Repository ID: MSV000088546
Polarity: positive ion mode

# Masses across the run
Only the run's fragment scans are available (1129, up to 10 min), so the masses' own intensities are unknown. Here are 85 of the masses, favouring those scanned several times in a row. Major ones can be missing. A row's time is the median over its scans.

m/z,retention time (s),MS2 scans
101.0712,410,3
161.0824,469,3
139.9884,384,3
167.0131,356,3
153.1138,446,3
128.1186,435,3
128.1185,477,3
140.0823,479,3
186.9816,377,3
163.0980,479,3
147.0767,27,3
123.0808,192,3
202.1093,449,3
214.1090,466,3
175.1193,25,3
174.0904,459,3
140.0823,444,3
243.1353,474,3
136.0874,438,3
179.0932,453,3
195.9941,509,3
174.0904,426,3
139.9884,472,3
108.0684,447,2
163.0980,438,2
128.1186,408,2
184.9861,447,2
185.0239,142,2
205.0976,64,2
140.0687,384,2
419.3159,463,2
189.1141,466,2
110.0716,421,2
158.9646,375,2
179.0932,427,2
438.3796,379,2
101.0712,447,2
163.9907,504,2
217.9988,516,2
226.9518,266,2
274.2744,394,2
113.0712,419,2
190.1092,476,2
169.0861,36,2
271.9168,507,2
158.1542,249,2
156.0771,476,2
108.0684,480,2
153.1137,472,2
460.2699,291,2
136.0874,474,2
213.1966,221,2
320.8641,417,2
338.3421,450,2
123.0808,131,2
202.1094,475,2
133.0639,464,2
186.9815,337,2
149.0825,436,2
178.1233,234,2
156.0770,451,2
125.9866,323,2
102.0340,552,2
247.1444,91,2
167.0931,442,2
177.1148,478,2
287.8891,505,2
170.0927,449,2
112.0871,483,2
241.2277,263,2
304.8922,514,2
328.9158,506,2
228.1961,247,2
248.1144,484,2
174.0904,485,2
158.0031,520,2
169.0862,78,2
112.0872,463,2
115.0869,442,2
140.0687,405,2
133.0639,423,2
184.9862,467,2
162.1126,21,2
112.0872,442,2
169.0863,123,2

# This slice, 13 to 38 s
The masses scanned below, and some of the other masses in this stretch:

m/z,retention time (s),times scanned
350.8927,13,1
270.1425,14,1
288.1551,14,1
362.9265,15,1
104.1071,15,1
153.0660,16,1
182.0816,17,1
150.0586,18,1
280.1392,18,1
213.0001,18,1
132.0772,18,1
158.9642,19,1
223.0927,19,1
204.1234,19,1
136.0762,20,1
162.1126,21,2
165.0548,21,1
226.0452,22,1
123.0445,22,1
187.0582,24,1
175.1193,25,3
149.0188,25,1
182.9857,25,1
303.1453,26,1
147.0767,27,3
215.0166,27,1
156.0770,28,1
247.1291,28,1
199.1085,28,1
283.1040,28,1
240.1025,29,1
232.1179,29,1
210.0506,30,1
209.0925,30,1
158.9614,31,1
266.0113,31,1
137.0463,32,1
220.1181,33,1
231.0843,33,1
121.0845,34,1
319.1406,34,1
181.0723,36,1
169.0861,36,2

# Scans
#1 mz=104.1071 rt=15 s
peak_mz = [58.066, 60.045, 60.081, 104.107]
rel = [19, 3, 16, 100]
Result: Ion formula C5H14NO+; adduct and structure open. Class: Organonitrogen compounds.
Fragment ions: 58.066 C3H8N+ (C2H6O lost); 60.045 C2H6NO+ (C3H8 lost); 60.081 C3H10N+ (C2H4O lost); 104.107 precursor

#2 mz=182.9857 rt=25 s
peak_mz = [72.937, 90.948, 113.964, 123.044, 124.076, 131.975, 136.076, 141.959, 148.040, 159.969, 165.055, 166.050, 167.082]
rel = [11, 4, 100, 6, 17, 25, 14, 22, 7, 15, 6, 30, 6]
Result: Likely inorganic or metal-containing ion.

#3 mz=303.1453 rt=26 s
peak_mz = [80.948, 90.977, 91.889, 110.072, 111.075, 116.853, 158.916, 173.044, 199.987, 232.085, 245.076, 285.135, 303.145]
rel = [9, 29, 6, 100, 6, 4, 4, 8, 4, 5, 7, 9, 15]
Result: Ion C15H19N4O3+, likely [M+H]+ of C15H18N4O3; structure open. Class: Carboxylic acids and derivatives. This scan alone may not settle the call.
Candidates for C15H18N4O3 [M+H]+, with the chance of each: Histidinyl-Phenylalanine, NC(Cc1cnc[nH]1)C(=O)NC(Cc1ccccc1)C(=O)O: 17%; Phe-his, NC(Cc1ccccc1)C(=O)NC(Cc1cnc[nH]1)C(=O)O: 4%; not listed: 79%
Fragment ions: 110.072 C5H8N3+ (C10H11NO3 lost); 285.135 C15H17N4O2+ (H2O lost); 303.145 precursor

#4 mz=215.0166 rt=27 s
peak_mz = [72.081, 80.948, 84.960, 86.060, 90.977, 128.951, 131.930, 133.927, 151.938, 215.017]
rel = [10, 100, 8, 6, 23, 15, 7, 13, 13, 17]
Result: Likely inorganic or metal-containing ion.

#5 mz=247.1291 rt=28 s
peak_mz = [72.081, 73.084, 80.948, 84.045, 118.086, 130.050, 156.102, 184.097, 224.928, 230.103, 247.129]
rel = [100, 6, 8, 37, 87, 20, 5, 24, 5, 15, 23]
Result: [M+H]+ of C10H18N2O5, probably gamma-glutamylvaline, CC(C)C(NC(=O)CCC(N)C(=O)O)C(=O)O. Class: Carboxylic acids and derivatives.
Candidates for C10H18N2O5 [M+H]+, with the chance of each: gamma-glutamylvaline, CC(C)C(NC(=O)CCC(N)C(=O)O)C(=O)O: 70%; 2-amino-5-[[(1S)-1-carboxybutyl]amino]-5-oxopentanoic acid, CCCC(NC(=O)CCC(N)C(=O)O)C(=O)O: 4%; not listed: 26%
Fragment ions: 72.081 C4H10N+ valine immonium; 84.045 C4H6NO+ (C6H13NO4 lost); 118.086 C5H12NO2+ (C5H7NO3 lost); 130.050 C5H8NO3+ (C5H11NO2 lost); 156.102 C8H14NO2+ (C2H5NO3 lost); 184.097 C9H14NO3+ (CH5NO2 lost); 230.103 C10H16NO5+ (NH3 lost); 247.129 precursor

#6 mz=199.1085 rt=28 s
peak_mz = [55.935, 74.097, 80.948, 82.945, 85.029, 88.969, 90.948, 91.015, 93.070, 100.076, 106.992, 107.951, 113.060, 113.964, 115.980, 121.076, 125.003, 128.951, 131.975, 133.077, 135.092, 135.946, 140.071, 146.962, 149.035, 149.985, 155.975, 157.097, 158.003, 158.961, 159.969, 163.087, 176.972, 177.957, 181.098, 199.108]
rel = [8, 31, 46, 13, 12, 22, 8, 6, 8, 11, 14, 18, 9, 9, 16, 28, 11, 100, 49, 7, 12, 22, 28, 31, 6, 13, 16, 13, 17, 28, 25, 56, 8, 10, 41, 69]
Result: Ion C9H15N2O3+, likely [M+H]+ of C9H14N2O3; structure open. Much of the strong signal is not assigned to this ion.

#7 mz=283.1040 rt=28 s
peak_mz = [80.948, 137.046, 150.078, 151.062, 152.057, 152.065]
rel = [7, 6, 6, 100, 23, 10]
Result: Ion C11H15N4O5+, likely [M+H]+ of C11H14N4O5; structure open.
Candidates for C11H14N4O5 [M+H]+, with the chance of each: 1-Methylinosine, Cn1cnc2c(ncn2C2OC(CO)C(O)C2O)c1=O: 20%; 6-O-methylinosine, COc1ncnc2c1ncn2C1OC(CO)C(O)C1O: 15%; Cn1cnc(=O)c2ncn(C3OC(CO)C(O)C3O)c21: 3%; dehydrocoformycin, O=C1CNC=Nc2c1ncn2C1OC(CO)C(O)C1O: 3%; not listed: 59%
Fragment ions: 137.046 C5H5N4O+ (C6H10O4 lost); 151.062 C6H7N4O+ (C5H8O4 lost)

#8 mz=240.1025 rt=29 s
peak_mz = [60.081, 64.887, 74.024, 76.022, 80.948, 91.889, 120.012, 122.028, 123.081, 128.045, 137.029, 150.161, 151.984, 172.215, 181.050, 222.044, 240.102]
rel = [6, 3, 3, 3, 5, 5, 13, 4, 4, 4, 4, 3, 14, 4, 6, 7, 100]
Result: Fragments with one fitting formula: 74.024 C2H4NO2+, 60.081 C3H10N+.

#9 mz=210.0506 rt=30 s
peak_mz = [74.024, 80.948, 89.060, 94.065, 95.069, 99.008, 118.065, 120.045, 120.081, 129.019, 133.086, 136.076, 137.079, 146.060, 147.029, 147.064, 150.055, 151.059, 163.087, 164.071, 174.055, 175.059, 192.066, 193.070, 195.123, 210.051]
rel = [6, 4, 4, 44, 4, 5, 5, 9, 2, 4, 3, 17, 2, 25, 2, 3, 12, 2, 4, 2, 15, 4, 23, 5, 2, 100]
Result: Fragments with one fitting formula: 129.019 C5H5O4+, 99.008 C4H3O3+, 74.024 C2H4NO2+.

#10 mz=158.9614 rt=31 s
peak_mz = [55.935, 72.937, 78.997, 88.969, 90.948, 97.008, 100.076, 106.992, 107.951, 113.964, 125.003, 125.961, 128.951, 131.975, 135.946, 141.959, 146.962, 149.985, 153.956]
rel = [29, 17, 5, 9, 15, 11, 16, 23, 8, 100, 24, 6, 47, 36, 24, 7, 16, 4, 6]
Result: Likely salt cluster ion.

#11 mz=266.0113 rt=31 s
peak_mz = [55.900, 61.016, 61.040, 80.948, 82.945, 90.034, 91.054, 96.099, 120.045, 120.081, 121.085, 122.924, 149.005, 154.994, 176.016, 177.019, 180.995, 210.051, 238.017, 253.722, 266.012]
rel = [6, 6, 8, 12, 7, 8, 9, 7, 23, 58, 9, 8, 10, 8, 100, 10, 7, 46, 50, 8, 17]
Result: Precursor loses CO to 238.017. Fragments with one fitting formula: 91.054 C7H7+, 90.034 C6H4N+.

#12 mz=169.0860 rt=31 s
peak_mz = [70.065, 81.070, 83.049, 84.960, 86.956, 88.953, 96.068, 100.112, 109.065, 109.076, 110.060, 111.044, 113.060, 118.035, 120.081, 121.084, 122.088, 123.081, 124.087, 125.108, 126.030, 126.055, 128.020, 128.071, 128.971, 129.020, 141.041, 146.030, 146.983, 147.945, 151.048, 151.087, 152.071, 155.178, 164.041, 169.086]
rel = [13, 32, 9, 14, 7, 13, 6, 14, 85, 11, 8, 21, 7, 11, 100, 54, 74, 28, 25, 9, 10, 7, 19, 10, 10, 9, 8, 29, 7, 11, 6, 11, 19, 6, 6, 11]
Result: Precursor loses CH2O2 to 123.081, C2H4O2 to 109.065. Fragments with one fitting formula: 128.071 C6H10NO2+, 126.055 C6H8NO2+, 124.087 C6H10N3+, 123.081 C8H11O+, 120.081 C8H10N+, 113.060 C6H9O2+, 111.044 C6H7O2+, 110.060 C6H8NO+, 109.076 C6H9N2+, 109.065 C7H9O+, 83.049 C5H7O+, 81.070 C6H9+. Often a marker: 120.081 (phenylalanine immonium); isomers are possible.

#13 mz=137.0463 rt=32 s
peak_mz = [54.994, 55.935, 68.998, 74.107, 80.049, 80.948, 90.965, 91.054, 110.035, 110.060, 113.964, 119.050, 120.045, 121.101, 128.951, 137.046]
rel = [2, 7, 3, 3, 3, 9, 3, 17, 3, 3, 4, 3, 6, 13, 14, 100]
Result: Ion formula C5H5N4O+; adduct and structure open. This scan alone may not settle the call.

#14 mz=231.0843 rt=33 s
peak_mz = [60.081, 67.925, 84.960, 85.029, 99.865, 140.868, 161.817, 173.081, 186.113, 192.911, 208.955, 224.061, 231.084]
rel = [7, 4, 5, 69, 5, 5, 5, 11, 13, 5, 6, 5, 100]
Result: Ion C8H16NaO6+, likely [M+Na]+ of C8H16O6; structure open. This scan alone may not settle the call.
Candidates for C8H16O6 [M+Na]+, with the chance of each: Eleutheroside C, CCOC1OC(CO)C(O)C(O)C1O: 12%; 2-(2-hydroxyethoxy)-6-methyloxane-3,4,5-triol, CC1OC(OCCO)C(O)C(O)C1O: 3%; not listed: 85%
Fragment ions: 85.029 C4H5O2+; 173.081 C8H13O4+; 231.084 precursor

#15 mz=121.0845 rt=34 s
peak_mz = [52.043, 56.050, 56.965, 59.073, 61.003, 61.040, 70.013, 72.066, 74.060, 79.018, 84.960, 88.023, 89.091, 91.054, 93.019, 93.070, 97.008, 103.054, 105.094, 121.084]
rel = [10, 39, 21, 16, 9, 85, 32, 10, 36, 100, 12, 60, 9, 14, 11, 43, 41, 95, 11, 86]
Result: Fragments with one fitting formula: 74.060 C3H8NO+.

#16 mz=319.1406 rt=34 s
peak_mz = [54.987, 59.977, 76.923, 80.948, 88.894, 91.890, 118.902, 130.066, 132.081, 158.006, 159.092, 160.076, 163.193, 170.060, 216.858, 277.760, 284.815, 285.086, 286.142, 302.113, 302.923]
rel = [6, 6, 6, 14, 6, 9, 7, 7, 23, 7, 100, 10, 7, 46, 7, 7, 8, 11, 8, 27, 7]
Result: Formula candidates: C15H19N4O4+, score 0.94. Top candidate: [M+H]+ of C15H18N4O4. Assuming C15H19N4O4+: peaks explained: 302.113 C15H16N3O4+, 170.060 C11H8NO+, 160.076 C10H10NO+, 159.092 C10H11N2+, 132.081 C9H10N+, 130.066 C9H8N+. Precursor loses NH3 to 302.113.

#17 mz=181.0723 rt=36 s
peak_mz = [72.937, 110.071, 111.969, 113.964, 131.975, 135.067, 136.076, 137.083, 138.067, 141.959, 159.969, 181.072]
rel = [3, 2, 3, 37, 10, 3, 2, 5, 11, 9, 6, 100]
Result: Ion formula C7H9N4O2+; adduct and structure open.

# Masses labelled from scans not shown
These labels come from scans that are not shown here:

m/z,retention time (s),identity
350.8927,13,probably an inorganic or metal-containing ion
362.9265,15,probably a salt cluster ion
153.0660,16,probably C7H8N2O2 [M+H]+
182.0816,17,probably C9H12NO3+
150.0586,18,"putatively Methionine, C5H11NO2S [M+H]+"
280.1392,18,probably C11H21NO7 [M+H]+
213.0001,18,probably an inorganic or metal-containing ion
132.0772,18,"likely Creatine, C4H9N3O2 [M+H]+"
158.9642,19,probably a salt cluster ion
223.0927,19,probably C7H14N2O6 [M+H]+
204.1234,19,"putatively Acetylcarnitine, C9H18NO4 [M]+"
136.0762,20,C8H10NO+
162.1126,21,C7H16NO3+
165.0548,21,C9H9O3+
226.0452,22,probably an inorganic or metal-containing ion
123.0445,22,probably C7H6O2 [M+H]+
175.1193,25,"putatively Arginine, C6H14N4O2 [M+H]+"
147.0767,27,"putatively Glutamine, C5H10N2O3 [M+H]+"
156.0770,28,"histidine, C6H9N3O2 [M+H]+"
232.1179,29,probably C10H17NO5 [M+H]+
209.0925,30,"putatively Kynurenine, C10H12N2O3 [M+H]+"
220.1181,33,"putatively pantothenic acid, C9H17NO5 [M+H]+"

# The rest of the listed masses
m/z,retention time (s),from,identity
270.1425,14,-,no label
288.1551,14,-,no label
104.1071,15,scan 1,C5H14NO+
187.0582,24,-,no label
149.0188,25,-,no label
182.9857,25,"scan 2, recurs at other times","probably an inorganic or metal-containing ion (perhaps background, or a peak's tail)"
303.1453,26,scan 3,probably C15H18N4O3 [M+H]+
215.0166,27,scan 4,probably an inorganic or metal-containing ion
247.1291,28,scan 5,"likely gamma-glutamylvaline, C10H18N2O5 [M+H]+"
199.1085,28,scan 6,probably C9H14N2O3 [M+H]+ (the spectrum may be mixed)
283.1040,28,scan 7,probably C11H14N4O5 [M+H]+
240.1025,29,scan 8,no label
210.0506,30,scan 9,no label
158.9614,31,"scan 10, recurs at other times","probably a salt cluster ion (perhaps background, or a peak's tail)"
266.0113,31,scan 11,no label
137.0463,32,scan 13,probably C5H5N4O+
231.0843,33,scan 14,probably C8H16O6 [M+Na]+
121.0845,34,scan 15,no label
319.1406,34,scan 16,no label
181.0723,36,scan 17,probably C7H9N4O2+
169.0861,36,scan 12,no label